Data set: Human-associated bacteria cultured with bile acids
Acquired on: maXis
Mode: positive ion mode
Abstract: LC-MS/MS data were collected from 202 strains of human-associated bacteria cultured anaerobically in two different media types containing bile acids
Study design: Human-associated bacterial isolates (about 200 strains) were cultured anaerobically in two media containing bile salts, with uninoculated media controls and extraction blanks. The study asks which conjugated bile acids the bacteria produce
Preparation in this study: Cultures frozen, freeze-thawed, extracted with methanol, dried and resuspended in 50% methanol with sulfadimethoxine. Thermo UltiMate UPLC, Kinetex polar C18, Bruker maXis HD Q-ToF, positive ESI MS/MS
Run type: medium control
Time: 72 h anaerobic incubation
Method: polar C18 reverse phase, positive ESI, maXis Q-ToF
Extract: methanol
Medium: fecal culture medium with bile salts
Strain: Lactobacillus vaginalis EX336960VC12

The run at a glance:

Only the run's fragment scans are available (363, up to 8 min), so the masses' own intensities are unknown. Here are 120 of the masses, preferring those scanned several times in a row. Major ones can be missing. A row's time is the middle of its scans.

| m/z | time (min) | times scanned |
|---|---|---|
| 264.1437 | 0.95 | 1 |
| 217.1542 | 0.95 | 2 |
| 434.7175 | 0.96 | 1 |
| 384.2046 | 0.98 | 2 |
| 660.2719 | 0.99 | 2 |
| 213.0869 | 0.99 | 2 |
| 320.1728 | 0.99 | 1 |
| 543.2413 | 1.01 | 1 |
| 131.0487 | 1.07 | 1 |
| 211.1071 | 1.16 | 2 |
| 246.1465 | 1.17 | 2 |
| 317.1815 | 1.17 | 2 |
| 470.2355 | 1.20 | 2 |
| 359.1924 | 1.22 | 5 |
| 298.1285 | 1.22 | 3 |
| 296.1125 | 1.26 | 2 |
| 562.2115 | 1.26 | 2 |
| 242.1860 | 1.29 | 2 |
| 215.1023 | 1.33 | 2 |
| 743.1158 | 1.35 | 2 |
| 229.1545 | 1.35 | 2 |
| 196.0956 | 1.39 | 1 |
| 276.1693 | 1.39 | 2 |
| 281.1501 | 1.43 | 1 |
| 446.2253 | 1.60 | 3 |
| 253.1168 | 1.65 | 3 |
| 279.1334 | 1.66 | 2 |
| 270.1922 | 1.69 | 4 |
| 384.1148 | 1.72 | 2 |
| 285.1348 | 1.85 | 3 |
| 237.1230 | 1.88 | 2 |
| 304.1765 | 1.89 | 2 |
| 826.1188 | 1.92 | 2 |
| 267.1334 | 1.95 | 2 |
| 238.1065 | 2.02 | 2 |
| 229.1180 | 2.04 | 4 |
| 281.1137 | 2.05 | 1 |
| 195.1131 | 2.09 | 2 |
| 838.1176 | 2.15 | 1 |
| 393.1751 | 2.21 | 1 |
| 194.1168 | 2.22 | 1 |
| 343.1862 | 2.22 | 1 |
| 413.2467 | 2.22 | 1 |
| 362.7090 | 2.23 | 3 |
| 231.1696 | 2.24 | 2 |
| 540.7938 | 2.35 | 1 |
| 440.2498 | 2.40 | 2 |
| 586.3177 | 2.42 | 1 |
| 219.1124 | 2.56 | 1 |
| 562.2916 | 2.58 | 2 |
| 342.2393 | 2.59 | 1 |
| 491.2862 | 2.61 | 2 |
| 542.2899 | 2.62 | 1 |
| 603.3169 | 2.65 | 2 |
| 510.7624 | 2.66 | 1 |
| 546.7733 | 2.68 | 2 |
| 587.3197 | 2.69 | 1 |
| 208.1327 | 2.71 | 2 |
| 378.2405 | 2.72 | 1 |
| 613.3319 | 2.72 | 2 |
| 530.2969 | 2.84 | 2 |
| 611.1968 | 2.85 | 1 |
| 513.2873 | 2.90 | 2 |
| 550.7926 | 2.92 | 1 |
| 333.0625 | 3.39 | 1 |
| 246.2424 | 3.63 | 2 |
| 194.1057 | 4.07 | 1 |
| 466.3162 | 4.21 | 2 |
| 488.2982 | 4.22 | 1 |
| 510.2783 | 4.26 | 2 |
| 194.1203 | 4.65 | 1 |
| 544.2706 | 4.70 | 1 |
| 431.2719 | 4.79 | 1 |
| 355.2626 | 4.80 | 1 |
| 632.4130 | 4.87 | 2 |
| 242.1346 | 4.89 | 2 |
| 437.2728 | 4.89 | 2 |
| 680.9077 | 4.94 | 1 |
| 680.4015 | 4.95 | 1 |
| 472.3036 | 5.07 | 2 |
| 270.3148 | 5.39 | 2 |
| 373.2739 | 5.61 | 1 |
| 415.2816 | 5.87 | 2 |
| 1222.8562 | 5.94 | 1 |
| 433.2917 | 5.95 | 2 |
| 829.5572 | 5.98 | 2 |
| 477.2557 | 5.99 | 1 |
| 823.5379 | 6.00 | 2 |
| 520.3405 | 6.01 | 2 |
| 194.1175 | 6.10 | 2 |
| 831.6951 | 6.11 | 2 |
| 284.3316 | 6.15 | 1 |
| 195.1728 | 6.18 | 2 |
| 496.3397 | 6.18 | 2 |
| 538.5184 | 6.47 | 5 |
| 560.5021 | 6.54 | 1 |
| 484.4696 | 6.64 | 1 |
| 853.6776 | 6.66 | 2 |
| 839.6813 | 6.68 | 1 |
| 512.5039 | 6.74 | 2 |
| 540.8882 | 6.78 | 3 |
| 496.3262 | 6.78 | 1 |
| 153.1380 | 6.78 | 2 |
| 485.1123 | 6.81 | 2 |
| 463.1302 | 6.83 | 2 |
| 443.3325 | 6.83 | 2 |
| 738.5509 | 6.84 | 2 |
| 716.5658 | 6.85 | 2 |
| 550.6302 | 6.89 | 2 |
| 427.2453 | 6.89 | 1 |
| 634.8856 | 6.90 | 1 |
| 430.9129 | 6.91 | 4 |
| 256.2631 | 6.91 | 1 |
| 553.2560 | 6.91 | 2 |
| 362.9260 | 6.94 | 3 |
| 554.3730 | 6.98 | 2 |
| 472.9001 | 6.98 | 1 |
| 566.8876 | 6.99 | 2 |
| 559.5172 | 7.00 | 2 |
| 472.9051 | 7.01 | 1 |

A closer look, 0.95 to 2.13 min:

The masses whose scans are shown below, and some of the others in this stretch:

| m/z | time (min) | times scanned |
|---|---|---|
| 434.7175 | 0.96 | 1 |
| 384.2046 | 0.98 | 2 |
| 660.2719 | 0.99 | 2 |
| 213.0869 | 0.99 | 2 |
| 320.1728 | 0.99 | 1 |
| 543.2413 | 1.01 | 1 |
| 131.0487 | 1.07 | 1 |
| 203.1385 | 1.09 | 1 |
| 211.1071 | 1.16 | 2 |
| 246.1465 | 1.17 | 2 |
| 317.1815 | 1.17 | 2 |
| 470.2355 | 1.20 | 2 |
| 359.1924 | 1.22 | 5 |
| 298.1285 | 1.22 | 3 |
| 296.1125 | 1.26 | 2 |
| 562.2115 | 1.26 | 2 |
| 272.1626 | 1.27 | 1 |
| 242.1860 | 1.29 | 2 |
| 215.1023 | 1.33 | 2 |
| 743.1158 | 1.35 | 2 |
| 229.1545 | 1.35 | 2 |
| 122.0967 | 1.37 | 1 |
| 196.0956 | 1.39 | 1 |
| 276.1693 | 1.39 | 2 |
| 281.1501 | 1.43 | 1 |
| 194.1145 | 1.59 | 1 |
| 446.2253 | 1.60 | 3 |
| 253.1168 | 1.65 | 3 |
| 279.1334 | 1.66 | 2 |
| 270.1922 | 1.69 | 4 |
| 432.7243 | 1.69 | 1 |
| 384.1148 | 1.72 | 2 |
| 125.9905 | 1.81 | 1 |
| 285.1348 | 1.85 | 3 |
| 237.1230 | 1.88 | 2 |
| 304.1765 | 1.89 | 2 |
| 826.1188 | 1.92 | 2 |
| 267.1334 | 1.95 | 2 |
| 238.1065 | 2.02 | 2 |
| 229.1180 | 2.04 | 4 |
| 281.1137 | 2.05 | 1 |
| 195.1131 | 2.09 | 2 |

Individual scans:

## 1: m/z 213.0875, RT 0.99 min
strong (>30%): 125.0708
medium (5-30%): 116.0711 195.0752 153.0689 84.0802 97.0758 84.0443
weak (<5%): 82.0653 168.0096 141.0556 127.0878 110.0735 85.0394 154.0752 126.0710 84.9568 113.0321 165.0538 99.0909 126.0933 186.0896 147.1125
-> Ion C9H13N2O4+, likely [M+H]+ of C9H12N2O4; structure open. Class: Carboxylic acids and derivatives.
Assigned peaks: 82.0653 C5H8N+; 84.0443 C4H6NO+; 84.0802 C5H10N+; 97.0758 C5H9N2+; 116.0711 C5H10NO2+; 125.0708 C6H9N2O+; 141.0556 C7H9O3+; 195.0752 C9H11N2O3+
Candidates for C9H12N2O4 [M+H]+, with the chance of each: O=C(O)CC1NC(=O)C2CCCN2C1=O: 0.52; something else: 0.48

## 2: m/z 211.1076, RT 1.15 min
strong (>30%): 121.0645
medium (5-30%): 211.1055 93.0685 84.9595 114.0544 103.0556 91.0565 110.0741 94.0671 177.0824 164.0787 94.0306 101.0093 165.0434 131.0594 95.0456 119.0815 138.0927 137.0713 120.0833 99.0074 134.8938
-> Ion C10H15N2O3+, likely [M+H]+ of C10H14N2O3; structure open.
Assigned peaks: 99.0074 C4H3O3+; 114.0544 C5H8NO2+; 119.0815 C4H11N2O2+; 121.0645 C8H9O+; 131.0594 C8H7N2+; 137.0713 C7H9N2O+; 211.1055 precursor

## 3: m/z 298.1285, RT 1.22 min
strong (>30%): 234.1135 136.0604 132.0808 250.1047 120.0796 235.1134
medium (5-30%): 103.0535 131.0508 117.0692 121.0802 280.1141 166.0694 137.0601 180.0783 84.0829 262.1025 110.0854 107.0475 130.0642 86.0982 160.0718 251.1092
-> The ion is C14H20NO6+.
Assigned peaks: 103.0535 C8H7+; 117.0692 C9H9+; 130.0642 C9H8N+; 132.0808 C9H10N+; 136.0604 C4H10NO4+; 137.0601 C8H9O2+; 180.0783 C10H12O3+•; 234.1135 C13H16NO3+
Candidates for C14H19NO6 [M+H]+, with the chance of each: COC(=O)C1=CN(C(C)C(=O)O)C(O)C2C(CO)=CCC12: 0.07; O=C(O)C(Cc1ccccc1)NCC(O)=C(O)C(O)CO: 0.04; O=C(O)C(Cc1ccccc1)NC1OC(CO)C(O)C1O: 0.03; something else: 0.86

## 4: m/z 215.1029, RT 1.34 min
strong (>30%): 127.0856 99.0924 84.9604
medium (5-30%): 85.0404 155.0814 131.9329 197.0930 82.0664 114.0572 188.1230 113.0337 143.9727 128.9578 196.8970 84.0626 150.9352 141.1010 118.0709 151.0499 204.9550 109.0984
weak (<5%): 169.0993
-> Best ion formula, uncertain: C9H15N2O4+.
Assigned peaks: 85.0404 C3H5N2O+; 99.0924 C5H11N2+; 113.0337 C4H5N2O2+; 127.0856 C6H11N2O+; 151.0499 C7H7N2O2+; 155.0814 C7H11N2O2+; 197.0930 C9H13N2O3+
Candidates for C9H14N2O4 [M+H]+, with the chance of each: 2-(1-butyl-2,5-dioxoimidazolidin-4-yl)acetic acid, CCCCN1C(=O)NC(CC(=O)O)C1=O: 0.13; Cairomycin A, CC(C)C1NC(=O)C(CC(=O)O)NC1=O: 0.04; something else: 0.83

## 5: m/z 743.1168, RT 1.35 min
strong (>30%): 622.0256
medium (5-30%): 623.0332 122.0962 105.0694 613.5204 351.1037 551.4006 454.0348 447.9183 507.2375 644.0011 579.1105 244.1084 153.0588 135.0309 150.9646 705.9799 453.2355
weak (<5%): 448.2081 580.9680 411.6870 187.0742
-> By mass alone: 122.0962 C8H12N+, 105.0694 C8H9+.

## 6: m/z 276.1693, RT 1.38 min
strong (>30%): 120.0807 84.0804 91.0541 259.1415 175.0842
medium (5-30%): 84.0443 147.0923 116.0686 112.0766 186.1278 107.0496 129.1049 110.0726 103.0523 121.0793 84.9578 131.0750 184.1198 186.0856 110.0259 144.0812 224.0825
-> Best ion formula, uncertain: C15H22N3O2+. This scan alone may not settle the call.
Assigned peaks: 84.0443 C4H6NO+; 84.0804 C5H10N+; 91.0541 C7H7+; 107.0496 C7H7O+; 112.0766 C6H10NO+; 120.0807 C8H10N+; 144.0812 C10H10N+; 147.0923 C9H11N2+; 186.1278 C13H16N+

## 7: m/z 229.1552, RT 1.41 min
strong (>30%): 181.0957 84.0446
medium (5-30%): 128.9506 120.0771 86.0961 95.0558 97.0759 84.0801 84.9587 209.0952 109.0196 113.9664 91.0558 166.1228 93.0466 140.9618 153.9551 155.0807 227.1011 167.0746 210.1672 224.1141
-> The ion is C11H21N2O3+. This scan alone may not settle the call.

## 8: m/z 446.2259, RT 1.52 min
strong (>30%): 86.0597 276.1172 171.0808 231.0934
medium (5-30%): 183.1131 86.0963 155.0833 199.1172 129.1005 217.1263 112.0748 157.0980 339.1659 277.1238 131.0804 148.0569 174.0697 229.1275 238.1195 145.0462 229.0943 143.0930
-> Ion C18H32N5O8+, likely [M+H]+ of C18H31N5O8; structure open. This scan alone may not settle the call.
Assigned peaks: 86.0597 C4H8NO+; 86.0963 C5H12N+; 112.0748 C6H10NO+; 143.0930 C5H11N4O+; 157.0980 C7H13N2O2+; 171.0808 C12H11O+; 183.1131 C9H15N2O2+; 231.0934 C4H15N4O7+; 238.1195 C11H16N3O3+; 339.1659 C15H23N4O5+

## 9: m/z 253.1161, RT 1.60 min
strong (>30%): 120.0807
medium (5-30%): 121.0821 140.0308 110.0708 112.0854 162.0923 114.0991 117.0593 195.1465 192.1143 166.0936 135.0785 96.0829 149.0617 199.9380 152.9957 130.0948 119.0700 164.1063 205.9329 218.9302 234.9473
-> By mass alone: 119.0700 C5H11O3+, 110.0708 C5H8N3+.

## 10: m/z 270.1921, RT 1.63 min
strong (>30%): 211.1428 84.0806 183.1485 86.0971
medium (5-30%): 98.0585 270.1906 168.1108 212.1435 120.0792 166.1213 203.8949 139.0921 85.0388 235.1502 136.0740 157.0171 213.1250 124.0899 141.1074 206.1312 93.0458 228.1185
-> Best ion formula, uncertain: C12H24N5O2+.
Assigned peaks: 84.0806 C5H10N+; 85.0388 C3H5N2O+; 86.0971 C5H12N+; 136.0740 C6H8N4+•; 166.1213 C8H14N4+•; 183.1485 C10H19N2O+; 211.1428 C9H17N5O+•; 270.1906 precursor
Candidates for C12H23N5O2 [M+H]+, with the chance of each: cyclo(L-Leu-Arg), CC(C)CC1NC(=O)C(CCCNC(=N)N)NC1=O: 0.38; CCC(C)C1NC(=O)C(CCCNC(=N)N)NC1=O (in silico): 0.05; something else: 0.57

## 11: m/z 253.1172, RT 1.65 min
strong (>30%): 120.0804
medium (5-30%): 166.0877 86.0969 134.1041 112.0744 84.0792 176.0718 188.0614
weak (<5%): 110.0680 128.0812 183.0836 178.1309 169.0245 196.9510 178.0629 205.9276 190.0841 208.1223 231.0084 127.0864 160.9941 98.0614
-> Ion C12H17N2O4+, likely [M+H]+ of C12H16N2O4; structure open. This scan alone may not settle the call.
Assigned peaks: 86.0969 C5H12N+; 120.0804 C8H10N+; 127.0864 C6H11N2O+; 169.0245 C6H5N2O4+

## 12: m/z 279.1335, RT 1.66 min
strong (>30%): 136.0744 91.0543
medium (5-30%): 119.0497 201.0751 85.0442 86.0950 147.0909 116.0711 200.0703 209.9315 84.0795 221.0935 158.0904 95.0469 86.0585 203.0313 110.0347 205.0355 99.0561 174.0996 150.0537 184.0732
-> The ion is C14H19N2O4+. This scan alone may not settle the call.

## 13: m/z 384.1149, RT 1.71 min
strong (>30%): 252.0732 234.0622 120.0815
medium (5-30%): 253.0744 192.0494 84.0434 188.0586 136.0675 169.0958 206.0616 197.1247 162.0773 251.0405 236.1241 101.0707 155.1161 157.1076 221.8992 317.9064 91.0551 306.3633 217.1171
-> Likely S-N6-succinyladenosine, O=C(O)CC(Nc1ncnc2c1ncn2C1OC(CO)C(O)C1O)C(=O)O (C14H17N5O8, [M+H]+). Class: Purine nucleosides.
Assigned peaks: 91.0551 C7H7+; 101.0707 C4H9N2O+; 120.0815 C8H10N+; 157.1076 C6H13N4O+; 162.0773 C7H8N5+; 169.0958 C6H11N5O+•; 188.0586 C10H8N2O2+•; 192.0494 C6H10NO6+; 251.0405 C9H7N4O5+; 252.0732 C9H10N5O4+ (*n1cnc2c(NC(CC(=O)O)C(=O)O)ncnc21)
Candidates for C14H17N5O8 [M+H]+, with the chance of each: S-N6-succinyladenosine, O=C(O)CC(Nc1ncnc2c1ncn2C1OC(CO)C(O)C1O)C(=O)O: 0.85; something else: 0.15

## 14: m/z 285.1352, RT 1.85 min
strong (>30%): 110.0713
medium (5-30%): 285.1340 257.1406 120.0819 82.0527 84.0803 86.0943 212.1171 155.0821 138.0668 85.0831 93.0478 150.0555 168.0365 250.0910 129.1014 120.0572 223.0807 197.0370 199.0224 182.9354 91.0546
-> Ion C15H17N4O2+, likely [M+H]+ of C15H16N4O2; structure open. Class: Carboxylic acids and derivatives.
Assigned peaks: 84.0803 C5H10N+; 91.0546 C7H7+; 110.0713 C5H8N3+; 138.0668 C6H8N3O+; 150.0555 C8H8NO2+; 155.0821 C7H11N2O2+; 212.1171 C13H14N3+; 257.1406 C14H17N4O+; 285.1340 precursor
Candidates for C15H16N4O2 [M+H]+, with the chance of each: CYCLO(-HIS-PHE), O=C1NC(Cc2cnc[nH]2)C(=O)NC1Cc1ccccc1: 0.44; something else: 0.56

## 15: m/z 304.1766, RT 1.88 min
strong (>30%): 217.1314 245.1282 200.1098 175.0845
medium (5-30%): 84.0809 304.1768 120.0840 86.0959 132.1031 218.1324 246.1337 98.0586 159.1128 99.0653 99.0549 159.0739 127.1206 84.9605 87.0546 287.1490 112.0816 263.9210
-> Likely N=C(N)NCCCC1NC(=O)C(Cc2ccccc2)NC1=O or a close isomer (C15H21N5O2, [M+H]+). Class: Carboxylic acids and derivatives.
Assigned peaks: 84.0809 C5H10N+; 86.0959 C5H12N+; 87.0546 C3H7N2O+; 99.0549 C4H7N2O+; 159.1128 C7H15N2O2+; 175.0845 C8H9N5+•; 217.1314 C11H15N5+•; 245.1282 C14H17N2O2+; 287.1490 C15H19N4O2+; 304.1768 precursor

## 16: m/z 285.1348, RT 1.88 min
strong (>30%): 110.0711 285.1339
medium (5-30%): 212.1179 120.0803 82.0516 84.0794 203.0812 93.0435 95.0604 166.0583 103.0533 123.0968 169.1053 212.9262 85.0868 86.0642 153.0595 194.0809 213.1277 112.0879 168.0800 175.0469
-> Ion C15H17N4O2+, likely [M+H]+ of C15H16N4O2; structure open. Class: Carboxylic acids and derivatives.
Assigned peaks: 95.0604 C5H7N2+; 103.0533 C8H7+; 110.0711 C5H8N3+; 120.0803 C8H10N+; 168.0800 C12H10N+; 203.0812 C11H11N2O2+; 212.1179 C13H14N3+; 285.1339 precursor
Candidates for C15H16N4O2 [M+H]+, with the chance of each: CYCLO(-HIS-PHE), O=C1NC(Cc2cnc[nH]2)C(=O)NC1Cc1ccccc1: 0.38; something else: 0.62

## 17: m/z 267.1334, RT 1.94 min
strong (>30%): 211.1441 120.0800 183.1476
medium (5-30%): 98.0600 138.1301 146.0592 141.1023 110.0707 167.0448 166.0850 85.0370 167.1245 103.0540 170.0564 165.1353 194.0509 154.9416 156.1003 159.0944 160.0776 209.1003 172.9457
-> Tentatively H-Thr-Phe-OH, CC(O)C(N)C(=O)NC(Cc1ccccc1)C(=O)O or a related isomer (C13H18N2O4, [M+H]+). Class: Carboxylic acids and derivatives. This scan alone may not settle the call.
Assigned peaks: 98.0600 C5H8NO+; 103.0540 C8H7+; 120.0800 C8H10N+; 141.1023 C7H13N2O+; 146.0592 C9H8NO+; 167.0448 C7H7N2O3+; 170.0564 C8H10O4+•; 211.1441 C11H19N2O2+

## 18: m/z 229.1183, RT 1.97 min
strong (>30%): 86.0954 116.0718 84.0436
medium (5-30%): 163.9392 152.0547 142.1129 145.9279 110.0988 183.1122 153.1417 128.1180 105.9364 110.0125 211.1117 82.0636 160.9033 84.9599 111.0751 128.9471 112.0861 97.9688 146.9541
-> Best ion formula, uncertain: C10H17N2O4+.

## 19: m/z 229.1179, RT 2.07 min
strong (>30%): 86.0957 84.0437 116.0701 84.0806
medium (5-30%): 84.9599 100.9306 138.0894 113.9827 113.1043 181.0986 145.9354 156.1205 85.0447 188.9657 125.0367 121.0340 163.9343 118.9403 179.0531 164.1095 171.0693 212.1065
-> Ion C10H17N2O4+, likely [M+H]+ of C10H16N2O4; structure open. Class: Carboxylic acids and derivatives.
Assigned peaks: 84.0437 C4H6NO+; 84.0806 C5H10N+; 86.0957 C5H12N+; 113.9827 C3NO4+; 116.0701 C5H10NO2+

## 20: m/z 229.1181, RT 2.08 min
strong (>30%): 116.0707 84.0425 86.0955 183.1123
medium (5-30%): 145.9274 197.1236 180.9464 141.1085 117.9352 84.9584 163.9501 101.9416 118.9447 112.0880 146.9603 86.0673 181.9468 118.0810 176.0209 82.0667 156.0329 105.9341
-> Tentatively Pyroglutamylvaline, CC(C)C(NC(=O)C1CCC(=O)N1)C(=O)O or a related isomer (C10H16N2O4, [M+H]+). Class: Carboxylic acids and derivatives.
Assigned peaks: 86.0955 C5H12N+; 116.0707 C5H10NO2+; 183.1123 C9H15N2O2+
Candidates for C10H16N2O4 [M+H]+, with the chance of each: Pyroglutamylvaline, CC(C)C(NC(=O)C1CCC(=O)N1)C(=O)O: 0.32; something else: 0.68

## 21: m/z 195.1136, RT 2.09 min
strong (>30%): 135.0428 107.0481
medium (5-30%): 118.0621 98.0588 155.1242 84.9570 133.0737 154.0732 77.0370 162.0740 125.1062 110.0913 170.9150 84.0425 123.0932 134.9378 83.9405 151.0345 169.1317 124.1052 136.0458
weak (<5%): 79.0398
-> The ion is C10H15N2O2+. This scan alone may not settle the call.

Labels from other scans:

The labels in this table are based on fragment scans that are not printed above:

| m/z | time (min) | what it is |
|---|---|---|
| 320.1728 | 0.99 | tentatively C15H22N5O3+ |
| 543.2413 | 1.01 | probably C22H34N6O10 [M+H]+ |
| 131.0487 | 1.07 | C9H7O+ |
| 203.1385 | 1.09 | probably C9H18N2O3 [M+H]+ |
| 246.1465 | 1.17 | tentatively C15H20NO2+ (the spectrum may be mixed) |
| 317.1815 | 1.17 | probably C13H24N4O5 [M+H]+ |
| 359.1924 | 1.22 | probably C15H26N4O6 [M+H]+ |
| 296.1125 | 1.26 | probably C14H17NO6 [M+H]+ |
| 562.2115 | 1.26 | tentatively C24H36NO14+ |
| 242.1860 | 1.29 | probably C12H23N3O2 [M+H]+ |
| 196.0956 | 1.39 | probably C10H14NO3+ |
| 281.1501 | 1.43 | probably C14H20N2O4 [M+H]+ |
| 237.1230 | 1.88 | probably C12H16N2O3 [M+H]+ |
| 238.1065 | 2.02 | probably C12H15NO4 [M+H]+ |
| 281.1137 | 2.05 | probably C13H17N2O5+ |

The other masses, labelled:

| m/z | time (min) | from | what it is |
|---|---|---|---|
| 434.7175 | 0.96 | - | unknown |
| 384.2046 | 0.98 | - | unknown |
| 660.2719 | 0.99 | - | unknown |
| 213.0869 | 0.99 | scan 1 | probably C9H12N2O4 [M+H]+ |
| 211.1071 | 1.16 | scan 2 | probably C10H14N2O3 [M+H]+ |
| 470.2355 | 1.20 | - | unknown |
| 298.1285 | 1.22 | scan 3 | C14H20NO6+ |
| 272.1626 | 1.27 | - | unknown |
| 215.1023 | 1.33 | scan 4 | tentatively C9H15N2O4+ |
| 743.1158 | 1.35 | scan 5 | unknown |
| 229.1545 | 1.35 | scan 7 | probably C11H21N2O3+ |
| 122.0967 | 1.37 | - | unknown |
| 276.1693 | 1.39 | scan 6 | tentatively C15H22N3O2+ |
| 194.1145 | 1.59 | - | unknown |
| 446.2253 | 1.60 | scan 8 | probably C18H31N5O8 [M+H]+ |
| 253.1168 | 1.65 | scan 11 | probably C12H16N2O4 [M+H]+ |
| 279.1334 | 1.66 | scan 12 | probably C14H19N2O4+ |
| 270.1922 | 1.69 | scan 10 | tentatively C12H24N5O2+ |
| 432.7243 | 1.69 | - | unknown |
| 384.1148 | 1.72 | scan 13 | likely S-N6-succinyladenosine, C14H17N5O8 [M+H]+ |
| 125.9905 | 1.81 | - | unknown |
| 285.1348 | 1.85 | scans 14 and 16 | probably C15H16N4O2 [M+H]+ |
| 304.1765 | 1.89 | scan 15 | likely N=C(N)NCCCC1NC(=O)C(Cc2ccccc2)NC1=O or an isomer, C15H21N5O2 [M+H]+ |
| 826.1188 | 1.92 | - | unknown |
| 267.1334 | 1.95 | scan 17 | tentatively H-Thr-Phe-OH or an isomer, C13H18N2O4 [M+H]+ |
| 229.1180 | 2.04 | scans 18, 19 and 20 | tentatively Pyroglutamylvaline or an isomer, C10H16N2O4 [M+H]+ |
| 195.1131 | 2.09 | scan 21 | probably C10H15N2O2+ |